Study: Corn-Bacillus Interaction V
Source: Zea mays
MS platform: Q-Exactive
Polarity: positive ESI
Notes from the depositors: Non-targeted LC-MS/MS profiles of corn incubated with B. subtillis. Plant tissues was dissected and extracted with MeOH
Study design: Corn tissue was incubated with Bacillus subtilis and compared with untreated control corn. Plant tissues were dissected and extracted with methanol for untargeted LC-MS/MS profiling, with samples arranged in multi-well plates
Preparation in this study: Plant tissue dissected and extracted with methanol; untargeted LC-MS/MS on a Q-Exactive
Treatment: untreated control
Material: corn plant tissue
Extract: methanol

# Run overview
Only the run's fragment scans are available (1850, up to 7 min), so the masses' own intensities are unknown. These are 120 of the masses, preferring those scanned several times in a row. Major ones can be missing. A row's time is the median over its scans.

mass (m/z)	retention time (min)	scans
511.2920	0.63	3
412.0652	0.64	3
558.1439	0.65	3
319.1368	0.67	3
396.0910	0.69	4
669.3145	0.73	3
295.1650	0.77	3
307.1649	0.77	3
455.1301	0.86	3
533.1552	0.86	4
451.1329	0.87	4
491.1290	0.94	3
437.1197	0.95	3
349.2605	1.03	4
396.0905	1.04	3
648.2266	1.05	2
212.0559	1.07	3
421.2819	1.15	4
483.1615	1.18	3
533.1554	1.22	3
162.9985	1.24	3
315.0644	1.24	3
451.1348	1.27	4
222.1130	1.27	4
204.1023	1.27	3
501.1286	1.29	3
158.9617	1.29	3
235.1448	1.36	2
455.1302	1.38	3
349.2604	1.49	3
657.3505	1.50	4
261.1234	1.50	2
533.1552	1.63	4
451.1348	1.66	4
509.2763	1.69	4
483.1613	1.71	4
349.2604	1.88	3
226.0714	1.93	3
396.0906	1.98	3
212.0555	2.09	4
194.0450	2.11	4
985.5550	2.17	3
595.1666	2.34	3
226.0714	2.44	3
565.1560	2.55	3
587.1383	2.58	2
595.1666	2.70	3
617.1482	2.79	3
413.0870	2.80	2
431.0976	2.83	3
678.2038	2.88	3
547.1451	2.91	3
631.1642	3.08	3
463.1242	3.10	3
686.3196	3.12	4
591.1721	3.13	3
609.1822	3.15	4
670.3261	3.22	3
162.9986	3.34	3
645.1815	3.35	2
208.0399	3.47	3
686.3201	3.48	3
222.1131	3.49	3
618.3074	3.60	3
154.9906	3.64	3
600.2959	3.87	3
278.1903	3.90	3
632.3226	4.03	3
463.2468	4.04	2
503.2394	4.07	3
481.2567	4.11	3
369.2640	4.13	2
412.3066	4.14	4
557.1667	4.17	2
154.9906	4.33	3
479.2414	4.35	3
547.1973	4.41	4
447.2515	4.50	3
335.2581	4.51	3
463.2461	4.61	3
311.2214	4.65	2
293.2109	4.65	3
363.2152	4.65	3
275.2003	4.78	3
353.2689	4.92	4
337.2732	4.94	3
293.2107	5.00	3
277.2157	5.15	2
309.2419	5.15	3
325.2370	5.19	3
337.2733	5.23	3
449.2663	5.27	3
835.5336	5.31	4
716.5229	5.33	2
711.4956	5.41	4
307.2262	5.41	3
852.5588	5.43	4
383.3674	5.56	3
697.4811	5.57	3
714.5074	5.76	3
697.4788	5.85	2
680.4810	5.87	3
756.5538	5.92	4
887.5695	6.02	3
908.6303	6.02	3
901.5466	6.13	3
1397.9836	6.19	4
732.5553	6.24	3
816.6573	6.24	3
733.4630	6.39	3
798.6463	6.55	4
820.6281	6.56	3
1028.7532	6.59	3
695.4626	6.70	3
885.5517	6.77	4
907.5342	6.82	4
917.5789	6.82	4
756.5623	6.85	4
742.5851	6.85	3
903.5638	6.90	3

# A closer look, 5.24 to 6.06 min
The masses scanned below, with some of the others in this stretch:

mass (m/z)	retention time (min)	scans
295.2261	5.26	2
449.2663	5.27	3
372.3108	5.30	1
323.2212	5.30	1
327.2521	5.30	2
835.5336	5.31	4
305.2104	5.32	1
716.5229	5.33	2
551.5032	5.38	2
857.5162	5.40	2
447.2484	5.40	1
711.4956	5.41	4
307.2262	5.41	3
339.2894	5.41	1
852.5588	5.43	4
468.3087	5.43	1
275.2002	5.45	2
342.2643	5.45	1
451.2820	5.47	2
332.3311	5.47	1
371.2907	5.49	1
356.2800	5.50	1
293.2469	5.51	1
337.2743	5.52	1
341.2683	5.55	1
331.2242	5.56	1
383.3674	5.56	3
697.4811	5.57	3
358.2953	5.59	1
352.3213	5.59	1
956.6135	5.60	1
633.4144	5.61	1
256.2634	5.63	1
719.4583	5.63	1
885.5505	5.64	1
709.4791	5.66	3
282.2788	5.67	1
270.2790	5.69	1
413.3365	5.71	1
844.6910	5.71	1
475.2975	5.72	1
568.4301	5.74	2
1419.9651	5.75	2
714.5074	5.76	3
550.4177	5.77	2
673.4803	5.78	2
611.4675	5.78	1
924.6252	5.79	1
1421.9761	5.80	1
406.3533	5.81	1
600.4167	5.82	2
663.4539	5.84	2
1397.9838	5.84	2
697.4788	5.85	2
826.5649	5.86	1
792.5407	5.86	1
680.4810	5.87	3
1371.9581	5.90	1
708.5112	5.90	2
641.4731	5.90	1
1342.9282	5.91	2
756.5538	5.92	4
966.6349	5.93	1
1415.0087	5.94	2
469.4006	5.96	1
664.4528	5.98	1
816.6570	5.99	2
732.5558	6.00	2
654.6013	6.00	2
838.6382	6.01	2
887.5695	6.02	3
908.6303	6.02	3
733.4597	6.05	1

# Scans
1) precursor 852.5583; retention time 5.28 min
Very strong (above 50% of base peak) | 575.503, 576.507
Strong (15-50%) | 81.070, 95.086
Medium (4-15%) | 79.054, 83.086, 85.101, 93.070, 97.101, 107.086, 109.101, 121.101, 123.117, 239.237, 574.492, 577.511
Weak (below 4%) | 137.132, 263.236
Level 3: PI 34:2 | C43H79O13P | [M+NH4]+.
Peak assignments: m/z 575.503 C37H67O4+; m/z 239.237 C16H31O+; m/z 123.117 C9H15+; m/z 121.101 C9H13+; m/z 109.101 C8H13+; m/z 107.086 C8H11+; m/z 97.101 C7H13+; m/z 95.086 C7H11+; m/z 93.070 C7H9+; m/z 85.101 C6H13+; m/z 83.086 C6H11+; m/z 81.070 C6H9+; m/z 79.054 C6H7+

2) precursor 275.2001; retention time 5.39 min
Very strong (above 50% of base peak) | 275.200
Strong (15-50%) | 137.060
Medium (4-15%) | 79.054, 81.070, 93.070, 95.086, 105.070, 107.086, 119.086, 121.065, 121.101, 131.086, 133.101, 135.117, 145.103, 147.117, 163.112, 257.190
The ion is C18H27O2+.
Peak assignments: m/z 275.200 precursor; m/z 257.190 C18H25O+; m/z 163.112 C11H15O+; m/z 147.117 C11H15+; m/z 137.060 C8H9O2+; m/z 135.117 C10H15+; m/z 133.101 C10H13+; m/z 131.086 C10H11+; m/z 121.101 C9H13+; m/z 121.065 C8H9O+; m/z 119.086 C9H11+; m/z 107.086 C8H11+; m/z 105.070 C8H9+; m/z 95.086 C7H11+; m/z 93.070 C7H9+; m/z 81.070 C6H9+; m/z 79.054 C6H7+

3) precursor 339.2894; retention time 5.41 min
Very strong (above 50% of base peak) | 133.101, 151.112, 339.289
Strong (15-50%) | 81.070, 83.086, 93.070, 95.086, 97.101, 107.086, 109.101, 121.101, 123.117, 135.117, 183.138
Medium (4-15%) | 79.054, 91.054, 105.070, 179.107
The ion is C21H39O3+.
Peak assignments: m/z 339.289 precursor; m/z 183.138 C11H19O2+; m/z 179.107 C11H15O2+; m/z 151.112 C10H15O+; m/z 135.117 C10H15+; m/z 133.101 C10H13+; m/z 123.117 C9H15+; m/z 121.101 C9H13+; m/z 109.101 C8H13+; m/z 107.086 C8H11+; m/z 105.070 C8H9+; m/z 97.101 C7H13+; m/z 95.086 C7H11+; m/z 93.070 C7H9+; m/z 91.054 C7H7+; m/z 83.086 C6H11+; m/z 81.070 C6H9+; m/z 79.054 C6H7+

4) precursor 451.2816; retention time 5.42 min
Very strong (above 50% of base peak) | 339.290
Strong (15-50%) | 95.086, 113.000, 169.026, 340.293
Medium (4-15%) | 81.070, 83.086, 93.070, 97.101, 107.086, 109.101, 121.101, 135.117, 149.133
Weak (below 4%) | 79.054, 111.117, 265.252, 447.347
Tentatively CCCCCCCCC=CCCCCCCCC(=O)OCC(O)COP(=O)(O)OC or a related isomer (C22H43O7P, [M+H]+). Class: Glycerophospholipids.
Peak assignments: m/z 339.290 C21H39O3+; m/z 169.026 C4H10O5P+; m/z 149.133 C11H17+; m/z 135.117 C10H15+; m/z 121.101 C9H13+; m/z 113.000 CH6O4P+; m/z 109.101 C8H13+; m/z 107.086 C8H11+; m/z 97.101 C7H13+; m/z 95.086 C7H11+; m/z 93.070 C7H9+; m/z 83.086 C6H11+; m/z 81.070 C6H9+

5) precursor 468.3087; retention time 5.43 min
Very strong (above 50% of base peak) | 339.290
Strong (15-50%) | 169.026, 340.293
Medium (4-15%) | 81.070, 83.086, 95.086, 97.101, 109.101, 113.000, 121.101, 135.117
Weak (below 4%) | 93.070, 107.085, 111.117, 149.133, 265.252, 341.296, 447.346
Comes out with scan 4, and together they fit one molecule, C22H43O7P, as [M+H]+ there and [M+NH4]+ here. That would make the ion C22H47NO7P+.
Peak assignments: m/z 339.290 C21H39O3+; m/z 169.026 C4H10O5P+; m/z 135.117 C10H15+; m/z 121.101 C9H13+; m/z 113.000 CH6O4P+; m/z 109.101 C8H13+; m/z 97.101 C7H13+; m/z 95.086 C7H11+; m/z 83.086 C6H11+; m/z 81.070 C6H9+
Possible structures for C22H43O7P [M+NH4]+ (probability): 49% CCCCCCCCC=CCCCCCCCC(=O)OCC(O)COP(=O)(O)OC; 7% CCCCCCCCC=CCCCCCCCC(=O)OC(CO)COP(=O)(O)OC; 44% other

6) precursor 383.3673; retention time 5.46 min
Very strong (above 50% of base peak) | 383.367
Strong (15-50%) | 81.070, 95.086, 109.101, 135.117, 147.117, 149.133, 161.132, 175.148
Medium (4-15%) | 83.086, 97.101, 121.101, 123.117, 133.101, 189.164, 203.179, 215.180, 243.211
The ion is C28H47+. Class: Steroids and steroid derivatives.
Peak assignments: m/z 383.367 precursor; m/z 243.211 C18H27+; m/z 215.180 C16H23+; m/z 203.179 C15H23+; m/z 189.164 C14H21+; m/z 175.148 C13H19+; m/z 161.132 C12H17+; m/z 149.133 C11H17+; m/z 147.117 C11H15+; m/z 135.117 C10H15+; m/z 133.101 C10H13+; m/z 123.117 C9H15+; m/z 121.101 C9H13+; m/z 109.101 C8H13+; m/z 97.101 C7H13+; m/z 95.086 C7H11+; m/z 83.086 C6H11+; m/z 81.070 C6H9+
Possible structures (probability): 26% Campesterol, CC(C)C(C)CCC(C)C1CCC2C3CC=C4CC(O)CCC4(C)C3CCC12C as [M+H-H2O]+; 4% 6alpha-hydroxycampestanol, CC(C)C(C)CCC(C)C1CCC2C3CC(O)C4CC(O)CCC4(C)C3CCC12C as [M+H-2H2O]+; 70% other

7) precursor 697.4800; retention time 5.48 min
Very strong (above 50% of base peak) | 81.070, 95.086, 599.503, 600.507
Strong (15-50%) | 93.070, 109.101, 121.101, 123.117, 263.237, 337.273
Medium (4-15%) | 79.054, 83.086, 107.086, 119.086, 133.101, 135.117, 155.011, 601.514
Tentatively the lipid PA 36:4 (C39H69O8P, [M+H]+).
Peak assignments: m/z 599.503 C39H67O4+; m/z 337.273 C21H37O3+; m/z 263.237 C18H31O+; m/z 155.011 C3H8O5P+; m/z 135.117 C10H15+; m/z 133.101 C10H13+; m/z 123.117 C9H15+; m/z 121.101 C9H13+; m/z 119.086 C9H11+; m/z 109.101 C8H13+; m/z 107.086 C8H11+; m/z 95.086 C7H11+; m/z 93.070 C7H9+; m/z 83.086 C6H11+; m/z 81.070 C6H9+; m/z 79.054 C6H7+

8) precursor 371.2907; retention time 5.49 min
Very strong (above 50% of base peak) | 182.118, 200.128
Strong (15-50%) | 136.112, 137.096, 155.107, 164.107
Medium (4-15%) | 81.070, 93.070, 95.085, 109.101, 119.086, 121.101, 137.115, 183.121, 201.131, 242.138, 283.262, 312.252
The ion is C20H39N2O4+. Class: Fatty Acyls.
Peak assignments: m/z 312.252 C18H34NO3+; m/z 283.262 C18H35O2+; m/z 242.138 C12H20NO4+; m/z 200.128 C10H18NO3+; m/z 182.118 C10H16NO2+; m/z 164.107 C10H14NO+; m/z 155.107 C9H15O2+; m/z 137.096 C9H13O+; m/z 136.112 C9H14N+; m/z 121.101 C9H13+; m/z 119.086 C9H11+; m/z 109.101 C8H13+; m/z 95.085 C7H11+; m/z 93.070 C7H9+; m/z 81.070 C6H9+

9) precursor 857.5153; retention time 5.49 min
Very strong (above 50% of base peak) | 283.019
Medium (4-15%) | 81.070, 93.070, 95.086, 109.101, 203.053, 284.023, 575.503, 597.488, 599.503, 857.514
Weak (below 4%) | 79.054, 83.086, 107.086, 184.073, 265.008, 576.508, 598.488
This mass peaks at the same time as that of scan 1, and together they fit one molecule, C43H79O13P, as [M+NH4]+ there and [M+Na]+ here. Lipid PI 34:2 (C43H79O13P, [M+Na]+); chains and positions are not fixed.
Peak assignments: m/z 857.514 precursor; m/z 283.019 C6H13NaO9P+; m/z 203.053 C6H12NaO6+; m/z 109.101 C8H13+; m/z 95.086 C7H11+; m/z 93.070 C7H9+; m/z 81.070 C6H9+

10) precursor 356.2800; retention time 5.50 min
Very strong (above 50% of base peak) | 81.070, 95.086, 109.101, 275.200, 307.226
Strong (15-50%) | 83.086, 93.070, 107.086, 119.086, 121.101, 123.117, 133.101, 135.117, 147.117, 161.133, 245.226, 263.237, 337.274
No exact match. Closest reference: FA 18:2 amide of glycine ([M+H]+ 338.2690), shifted by +18.0106 (+H2O). Ion formula C20H38NO4+. The formula is firmer than the structure.
Peak assignments: m/z 263.237 C18H31O+; m/z 245.226 C18H29+; m/z 161.133 C12H17+; m/z 147.117 C11H15+; m/z 135.117 C10H15+; m/z 133.101 C10H13+; m/z 123.117 C9H15+; m/z 121.101 C9H13+; m/z 119.086 C9H11+; m/z 109.101 C8H13+; m/z 107.086 C8H11+; m/z 95.086 C7H11+; m/z 93.070 C7H9+; m/z 83.086 C6H11+; m/z 81.070 C6H9+

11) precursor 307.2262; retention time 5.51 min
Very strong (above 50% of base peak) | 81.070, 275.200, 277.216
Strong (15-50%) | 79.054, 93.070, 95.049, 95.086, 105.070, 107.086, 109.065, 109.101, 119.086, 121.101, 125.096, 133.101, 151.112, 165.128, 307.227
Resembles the [M+H-H2O]+ spectrum of FA 18:3;O2 (m/z 293.2111); the precursor differs by +CH2. That gives C19H31O3+. The formula is firmer than the structure.
Peak assignments: m/z 307.227 precursor; m/z 275.200 C18H27O2+; m/z 165.128 C11H17O+; m/z 151.112 C10H15O+; m/z 133.101 C10H13+; m/z 125.096 C8H13O+; m/z 121.101 C9H13+; m/z 119.086 C9H11+; m/z 109.101 C8H13+; m/z 109.065 C7H9O+; m/z 107.086 C8H11+; m/z 105.070 C8H9+; m/z 95.086 C7H11+; m/z 95.049 C6H7O+; m/z 93.070 C7H9+; m/z 81.070 C6H9+; m/z 79.054 C6H7+

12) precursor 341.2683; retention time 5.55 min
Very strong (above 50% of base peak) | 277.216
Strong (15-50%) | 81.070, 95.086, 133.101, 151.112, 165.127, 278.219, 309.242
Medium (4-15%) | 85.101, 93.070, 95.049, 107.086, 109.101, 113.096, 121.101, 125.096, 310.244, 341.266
Ion C20H37O4+, likely [M+H]+ of C20H36O4; structure open.
Peak assignments: m/z 341.266 precursor; m/z 309.242 C19H33O3+; m/z 277.216 C18H29O2+; m/z 165.127 C11H17O+; m/z 151.112 C10H15O+; m/z 133.101 C10H13+; m/z 125.096 C8H13O+; m/z 121.101 C9H13+; m/z 113.096 C7H13O+; m/z 109.101 C8H13+; m/z 107.086 C8H11+; m/z 95.086 C7H11+; m/z 95.049 C6H7O+; m/z 93.070 C7H9+; m/z 85.101 C6H13+; m/z 81.070 C6H9+

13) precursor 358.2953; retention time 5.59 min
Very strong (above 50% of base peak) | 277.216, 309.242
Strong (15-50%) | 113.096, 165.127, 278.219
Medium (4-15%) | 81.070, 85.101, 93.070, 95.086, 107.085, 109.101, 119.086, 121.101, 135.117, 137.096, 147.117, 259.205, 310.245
Appears at about the same time as scan 12, and the two masses fit one molecule, C20H36O4, as [M+H]+ there and [M+NH4]+ here. The ion is then C20H40NO4+.
Peak assignments: m/z 309.242 C19H33O3+; m/z 277.216 C18H29O2+; m/z 259.205 C18H27O+; m/z 165.127 C11H17O+; m/z 147.117 C11H15+; m/z 137.096 C9H13O+; m/z 135.117 C10H15+; m/z 121.101 C9H13+; m/z 119.086 C9H11+; m/z 113.096 C7H13O+; m/z 109.101 C8H13+; m/z 107.085 C8H11+; m/z 95.086 C7H11+; m/z 93.070 C7H9+; m/z 85.101 C6H13+; m/z 81.070 C6H9+
Possible structures for C20H36O4 [M+NH4]+ (probability): 10% dimethyl (E)-octadec-9-enedioate, COC(=O)CCCCCCCC=CCCCCCCCC(=O)OC; 90% other

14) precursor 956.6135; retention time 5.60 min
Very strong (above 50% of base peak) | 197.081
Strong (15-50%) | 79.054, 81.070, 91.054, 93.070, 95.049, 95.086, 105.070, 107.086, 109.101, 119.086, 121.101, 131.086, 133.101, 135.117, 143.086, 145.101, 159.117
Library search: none. No formula scored well. By mass alone: 159.117 C12H15+, 145.101 C11H13+, 143.086 C11H11+, 135.117 C10H15+, 133.101 C10H13+, 131.086 C10H11+, 121.101 C9H13+, 119.086 C9H11+, 109.101 C8H13+, 107.086 C8H11+, 105.070 C8H9+, 95.086 C7H11+, 93.070 C7H9+, 91.054 C7H7+, 81.070 C6H9+, 79.054 C6H7+. Commonly read as 91.054 (benzyl or tropylium), though other structures fit.

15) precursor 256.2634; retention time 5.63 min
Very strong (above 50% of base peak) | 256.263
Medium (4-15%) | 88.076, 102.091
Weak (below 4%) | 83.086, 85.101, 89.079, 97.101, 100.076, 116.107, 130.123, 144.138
Formula C16H33NO, ion [M+H]+. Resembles Palmitamide (CCCCCCCCCCCCCCCC(N)=O) but not peak for peak; possibly an isomer. The spectrum does not place double bonds or branches. Class: Fatty Acyls.
Peak assignments: m/z 256.263 precursor; m/z 144.138 C8H18NO+; m/z 130.123 C7H16NO+; m/z 116.107 C6H14NO+; m/z 102.091 C5H12NO+; m/z 100.076 C5H10NO+; m/z 97.101 C7H13+; m/z 88.076 C4H10NO+; m/z 85.101 C6H13+; m/z 83.086 C6H11+

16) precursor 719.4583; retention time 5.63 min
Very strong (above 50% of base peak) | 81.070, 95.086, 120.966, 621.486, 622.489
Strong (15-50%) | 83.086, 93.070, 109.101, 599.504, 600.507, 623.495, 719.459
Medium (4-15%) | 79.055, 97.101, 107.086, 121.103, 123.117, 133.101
Comes out with scan 7, and together they fit one molecule, C39H69O8P, as [M+H]+ there and [M+Na]+ here. So this ion is probably C39H69NaO8P+.
Peak assignments: m/z 719.459 precursor; m/z 621.486 C39H66NaO4+; m/z 599.504 C37H68NaO4+; m/z 133.101 C10H13+; m/z 123.117 C9H15+; m/z 109.101 C8H13+; m/z 107.086 C8H11+; m/z 97.101 C7H13+; m/z 95.086 C7H11+; m/z 93.070 C7H9+; m/z 83.086 C6H11+; m/z 81.070 C6H9+; m/z 79.055 C6H7+

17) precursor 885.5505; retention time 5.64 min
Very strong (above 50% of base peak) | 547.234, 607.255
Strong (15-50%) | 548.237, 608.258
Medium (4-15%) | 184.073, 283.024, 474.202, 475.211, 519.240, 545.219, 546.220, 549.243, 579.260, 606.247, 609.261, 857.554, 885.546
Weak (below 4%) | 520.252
Ion C55H73N4O6+, likely [M+H]+ of C55H72N4O6; structure open. Class: Tetrapyrroles and derivatives.
Peak assignments: m/z 885.546 precursor; m/z 857.554 C54H73N4O5+; m/z 607.255 C35H35N4O6+; m/z 606.247 C35H34N4O6+•; m/z 579.260 C34H35N4O5+; m/z 547.234 C33H31N4O4+; m/z 545.219 C33H29N4O4+; m/z 519.240 C32H31N4O3+; m/z 474.202 C27H28N3O5+

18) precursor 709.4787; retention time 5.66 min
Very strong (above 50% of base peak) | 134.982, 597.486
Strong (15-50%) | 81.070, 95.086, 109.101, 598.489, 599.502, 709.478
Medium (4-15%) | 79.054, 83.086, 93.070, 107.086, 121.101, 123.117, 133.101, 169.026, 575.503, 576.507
Ion C38H71NaO8P+, likely [M+Na]+ of C38H71O8P; structure open. Class: Glycerophospholipids.
Peak assignments: m/z 709.478 precursor; m/z 599.502 C37H68NaO4+; m/z 134.982 CH5NaO4P+; m/z 133.101 C10H13+; m/z 123.117 C9H15+; m/z 121.101 C9H13+; m/z 109.101 C8H13+; m/z 107.086 C8H11+; m/z 95.086 C7H11+; m/z 93.070 C7H9+; m/z 83.086 C6H11+; m/z 81.070 C6H9+; m/z 79.054 C6H7+

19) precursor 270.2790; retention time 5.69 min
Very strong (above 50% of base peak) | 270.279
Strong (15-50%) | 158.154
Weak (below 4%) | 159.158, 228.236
Ion C17H36NO+, likely [M+H]+ of C17H35NO; structure open. Class: Fatty Acyls.
Peak assignments: m/z 270.279 precursor; m/z 158.154 C9H20NO+
Possible structures for C17H35NO [M+H]+ (probability): 14% N-octylnonanamide, CCCCCCCCNC(=O)CCCCCCCC; 3% N-nonyloctanamide, CCCCCCCCCNC(=O)CCCCCCC; 83% other

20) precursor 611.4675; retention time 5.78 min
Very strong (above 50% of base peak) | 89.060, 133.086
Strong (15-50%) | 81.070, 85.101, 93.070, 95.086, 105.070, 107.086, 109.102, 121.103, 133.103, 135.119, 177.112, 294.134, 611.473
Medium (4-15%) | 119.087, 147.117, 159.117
Best ion formula, uncertain: C39H63O5+.
Peak assignments: m/z 611.473 precursor; m/z 159.117 C12H15+; m/z 147.117 C11H15+; m/z 107.086 C8H11+; m/z 105.070 C8H9+; m/z 95.086 C7H11+; m/z 93.070 C7H9+; m/z 85.101 C6H13+; m/z 81.070 C6H9+

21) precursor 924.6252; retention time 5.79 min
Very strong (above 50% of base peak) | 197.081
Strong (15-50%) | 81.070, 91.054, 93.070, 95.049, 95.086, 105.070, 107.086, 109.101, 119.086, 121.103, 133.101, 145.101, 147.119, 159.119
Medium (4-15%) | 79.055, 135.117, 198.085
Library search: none. No formula scored well. By mass alone: 145.101 C11H13+, 135.117 C10H15+, 133.101 C10H13+, 119.086 C9H11+, 109.101 C8H13+, 107.086 C8H11+, 105.070 C8H9+, 95.086 C7H11+, 93.070 C7H9+, 91.054 C7H7+, 81.070 C6H9+, 79.055 C6H7+. Commonly read as 91.054 (benzyl or tropylium), though other structures fit.

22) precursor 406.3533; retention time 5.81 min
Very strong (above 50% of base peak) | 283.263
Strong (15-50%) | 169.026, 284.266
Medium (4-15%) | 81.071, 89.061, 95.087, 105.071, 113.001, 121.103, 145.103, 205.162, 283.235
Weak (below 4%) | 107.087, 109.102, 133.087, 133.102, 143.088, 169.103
Ion C22H48NO5+, likely [M+NH4]+ of C22H44O5; structure open. Some main peaks are unassigned, so the spectrum may be mixed.

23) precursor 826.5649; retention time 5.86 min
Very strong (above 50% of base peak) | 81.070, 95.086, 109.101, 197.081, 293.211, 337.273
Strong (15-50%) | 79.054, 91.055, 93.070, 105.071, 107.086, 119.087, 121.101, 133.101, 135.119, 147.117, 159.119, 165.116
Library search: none. No formula scored well. By mass alone: 147.117 C11H15+, 133.101 C10H13+, 121.101 C9H13+, 109.101 C8H13+, 107.086 C8H11+, 95.086 C7H11+, 93.070 C7H9+, 91.055 C7H7+, 81.070 C6H9+, 79.054 C6H7+. Commonly read as 91.055 (benzyl or tropylium), though other structures fit.

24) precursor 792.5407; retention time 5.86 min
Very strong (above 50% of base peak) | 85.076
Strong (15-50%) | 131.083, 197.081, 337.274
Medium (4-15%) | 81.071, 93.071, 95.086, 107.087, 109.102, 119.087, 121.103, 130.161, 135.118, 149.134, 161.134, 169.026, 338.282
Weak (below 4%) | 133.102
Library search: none. No formula scored well. By mass alone: 95.086 C7H11+, 93.071 C7H9+, 85.076 C4H9N2+, 81.071 C6H9+.

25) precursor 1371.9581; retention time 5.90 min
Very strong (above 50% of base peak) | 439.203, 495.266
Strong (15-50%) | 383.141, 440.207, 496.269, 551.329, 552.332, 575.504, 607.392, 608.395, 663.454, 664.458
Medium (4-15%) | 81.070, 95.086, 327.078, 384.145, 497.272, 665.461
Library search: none. No formula scored well. By mass alone: 95.086 C7H11+, 81.070 C6H9+.

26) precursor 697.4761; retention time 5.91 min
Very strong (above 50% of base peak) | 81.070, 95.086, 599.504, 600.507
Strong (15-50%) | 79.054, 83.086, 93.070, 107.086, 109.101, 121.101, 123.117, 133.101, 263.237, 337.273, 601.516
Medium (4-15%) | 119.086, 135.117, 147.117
Tentatively the lipid PA 36:4 (C39H69O8P, [M+H]+).
Peak assignments: m/z 601.516 C39H69O4+; m/z 599.504 C39H67O4+; m/z 337.273 C21H37O3+; m/z 263.237 C18H31O+; m/z 147.117 C11H15+; m/z 135.117 C10H15+; m/z 133.101 C10H13+; m/z 123.117 C9H15+; m/z 121.101 C9H13+; m/z 119.086 C9H11+; m/z 109.101 C8H13+; m/z 107.086 C8H11+; m/z 95.086 C7H11+; m/z 93.070 C7H9+; m/z 83.086 C6H11+; m/z 81.070 C6H9+; m/z 79.054 C6H7+

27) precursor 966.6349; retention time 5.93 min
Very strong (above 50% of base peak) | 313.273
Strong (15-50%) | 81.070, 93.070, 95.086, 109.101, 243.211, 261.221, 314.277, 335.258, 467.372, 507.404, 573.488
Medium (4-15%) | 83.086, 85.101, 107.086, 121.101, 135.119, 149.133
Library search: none. No formula scored well. By mass alone: 149.133 C11H17+, 121.101 C9H13+, 109.101 C8H13+, 107.086 C8H11+, 95.086 C7H11+, 93.070 C7H9+, 85.101 C6H13+, 83.086 C6H11+, 81.070 C6H9+.

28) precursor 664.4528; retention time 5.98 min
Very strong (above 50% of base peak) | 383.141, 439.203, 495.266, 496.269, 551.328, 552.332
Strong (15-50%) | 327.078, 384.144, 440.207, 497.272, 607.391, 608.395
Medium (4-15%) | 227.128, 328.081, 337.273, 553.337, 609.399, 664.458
Tentatively Tris(2,4-di-tert-butylphenyl)phosphate, CC(C)(C)c1ccc(OP(=O)(Oc2ccc(C(C)(C)C)cc2C(C)(C)C)Oc2ccc(C(C)(C)C)cc2C(C)(C)C)c(C(C)(C)C)c1 or a related isomer (C42H63O4P, [M+H]+). The selected precursor is its M+1 isotope peak.

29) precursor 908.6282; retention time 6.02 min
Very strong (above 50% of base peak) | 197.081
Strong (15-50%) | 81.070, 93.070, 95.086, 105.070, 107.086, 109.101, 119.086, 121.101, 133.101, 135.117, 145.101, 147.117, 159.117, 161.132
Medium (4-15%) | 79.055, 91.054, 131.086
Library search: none. No formula scored well. By mass alone: 161.132 C12H17+, 159.117 C12H15+, 147.117 C11H15+, 145.101 C11H13+, 135.117 C10H15+, 133.101 C10H13+, 131.086 C10H11+, 121.101 C9H13+, 119.086 C9H11+, 109.101 C8H13+, 107.086 C8H11+, 105.070 C8H9+, 95.086 C7H11+, 93.070 C7H9+, 91.054 C7H7+, 81.070 C6H9+, 79.055 C6H7+.

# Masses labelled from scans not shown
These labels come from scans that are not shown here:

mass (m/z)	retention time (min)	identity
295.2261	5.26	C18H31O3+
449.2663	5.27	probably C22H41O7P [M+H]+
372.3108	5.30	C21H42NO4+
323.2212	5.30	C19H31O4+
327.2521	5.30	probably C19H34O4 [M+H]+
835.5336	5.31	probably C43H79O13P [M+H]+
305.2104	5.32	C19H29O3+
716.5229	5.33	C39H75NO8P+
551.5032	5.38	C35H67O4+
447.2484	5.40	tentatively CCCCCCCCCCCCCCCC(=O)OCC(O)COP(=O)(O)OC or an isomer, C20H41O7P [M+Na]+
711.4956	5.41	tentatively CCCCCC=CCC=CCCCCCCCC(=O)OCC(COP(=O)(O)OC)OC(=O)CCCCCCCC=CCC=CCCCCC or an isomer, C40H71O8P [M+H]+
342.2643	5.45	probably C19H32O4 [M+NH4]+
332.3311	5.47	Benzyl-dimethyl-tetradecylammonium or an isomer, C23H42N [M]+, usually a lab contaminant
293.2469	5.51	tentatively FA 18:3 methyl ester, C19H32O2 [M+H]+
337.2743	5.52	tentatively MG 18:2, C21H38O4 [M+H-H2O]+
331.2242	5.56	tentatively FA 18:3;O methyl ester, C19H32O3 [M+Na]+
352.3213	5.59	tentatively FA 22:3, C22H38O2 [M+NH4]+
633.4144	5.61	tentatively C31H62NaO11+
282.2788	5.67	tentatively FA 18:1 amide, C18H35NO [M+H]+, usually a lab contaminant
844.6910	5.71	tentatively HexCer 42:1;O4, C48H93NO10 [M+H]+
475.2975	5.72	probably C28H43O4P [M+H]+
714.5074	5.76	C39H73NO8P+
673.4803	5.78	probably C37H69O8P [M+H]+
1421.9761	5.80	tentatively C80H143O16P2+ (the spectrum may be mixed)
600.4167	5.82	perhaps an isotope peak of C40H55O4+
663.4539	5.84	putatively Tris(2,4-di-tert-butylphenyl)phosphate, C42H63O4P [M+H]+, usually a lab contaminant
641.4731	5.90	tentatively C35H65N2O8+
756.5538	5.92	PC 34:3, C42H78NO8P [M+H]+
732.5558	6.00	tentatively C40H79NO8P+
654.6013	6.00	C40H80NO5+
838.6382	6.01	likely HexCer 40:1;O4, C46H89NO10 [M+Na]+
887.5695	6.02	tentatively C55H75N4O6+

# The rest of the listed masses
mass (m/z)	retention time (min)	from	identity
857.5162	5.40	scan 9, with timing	probably [M+Na]+ of the molecule that gives 852.5588 (PI 34:2)
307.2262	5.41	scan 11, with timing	probably [M+H-H2O]+ of the molecule that gives 342.2643 (C19H32O4)
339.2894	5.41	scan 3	C21H39O3+
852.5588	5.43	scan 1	PI 34:2, C43H79O13P [M+NH4]+
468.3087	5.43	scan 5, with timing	probably [M+NH4]+ of the molecule that gives 451.2820 (tentatively CCCCCCCCC=CCCCCCCCC(=O)OCC(O)COP(=O)(O)OC or an isomer)
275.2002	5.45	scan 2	C18H27O2+
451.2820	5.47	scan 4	tentatively CCCCCCCCC=CCCCCCCCC(=O)OCC(O)COP(=O)(O)OC or an isomer, C22H43O7P [M+H]+
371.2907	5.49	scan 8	C20H39N2O4+
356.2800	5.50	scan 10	C20H38NO4+
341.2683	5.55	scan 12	probably C20H36O4 [M+H]+
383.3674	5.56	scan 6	C28H47+
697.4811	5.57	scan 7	tentatively PA 36:4, C39H69O8P [M+H]+
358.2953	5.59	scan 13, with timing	probably [M+NH4]+ of the molecule that gives 341.2683 (C20H36O4)
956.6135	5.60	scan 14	unassigned
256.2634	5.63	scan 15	tentatively Palmitamide or an isomer, C16H33NO [M+H]+, usually a lab contaminant
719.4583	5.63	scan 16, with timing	probably [M+Na]+ of the molecule that gives 697.4811 (tentatively PA 36:4)
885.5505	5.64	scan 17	probably C55H72N4O6 [M+H]+
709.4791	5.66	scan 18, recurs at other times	probably C38H71O8P [M+Na]+ (perhaps background, or a peak's tail)
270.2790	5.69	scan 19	probably C17H35NO [M+H]+
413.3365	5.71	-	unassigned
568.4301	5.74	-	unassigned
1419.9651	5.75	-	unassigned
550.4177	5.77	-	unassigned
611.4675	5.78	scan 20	tentatively C39H63O5+
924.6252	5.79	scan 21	unassigned
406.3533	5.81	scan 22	probably C22H44O5 [M+NH4]+ (the spectrum may be mixed)
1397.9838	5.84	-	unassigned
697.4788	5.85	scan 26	tentatively PA 36:4, C39H69O8P [M+H]+
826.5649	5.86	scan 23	unassigned
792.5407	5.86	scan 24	unassigned
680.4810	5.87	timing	probably [M+NH4]+ of the molecule that gives 663.4539 (putatively Tris(2,4-di-tert-butylphenyl)phosphate), usually a lab contaminant
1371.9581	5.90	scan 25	unassigned
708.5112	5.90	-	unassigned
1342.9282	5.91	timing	probably [2M+NH4]+ of the molecule that gives 663.4539 (putatively Tris(2,4-di-tert-butylphenyl)phosphate), usually a lab contaminant
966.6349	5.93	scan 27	unassigned
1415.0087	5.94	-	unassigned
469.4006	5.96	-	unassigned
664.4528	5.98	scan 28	perhaps an isotope peak of C42H64O4P+
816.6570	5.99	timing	probably [M+H]+ of the molecule that gives 838.6382 (likely HexCer 40:1;O4)
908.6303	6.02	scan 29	unassigned
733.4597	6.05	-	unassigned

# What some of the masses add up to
- At 5.43 min, 2 masses probably come from one molecule, PI 34:2 (C43H79O13P): 852.5588 [M+NH4]+ and 857.5162 [M+Na]+.
- At 5.45 min, 2 masses probably come from one molecule, C19H32O4: 342.2643 [M+NH4]+ and 307.2262 [M+H-H2O]+.
- At 5.47 min, 2 masses probably come from one molecule, tentatively CCCCCCCCC=CCCCCCCCC(=O)OCC(O)COP(=O)(O)OC or an isomer (C22H43O7P): 451.2820 [M+H]+ and 468.3087 [M+NH4]+.
- At 5.55 min, 2 masses probably come from one molecule, C20H36O4: 341.2683 [M+H]+ and 358.2953 [M+NH4]+.
- At 5.57 min, 2 masses probably come from one molecule, tentatively PA 36:4 (C39H69O8P): 697.4811 [M+H]+ and 719.4583 [M+Na]+.
- At 5.84 min, 3 masses probably come from one molecule, putatively Tris(2,4-di-tert-butylphenyl)phosphate (C42H63O4P), usually a lab contaminant: 663.4539 [M+H]+, 680.4810 [M+NH4]+ and 1342.9282 [2M+NH4]+.
- At 6.01 min, 2 masses probably come from one molecule, likely HexCer 40:1;O4 (C46H89NO10): 838.6382 [M+Na]+ and 816.6570 [M+H]+.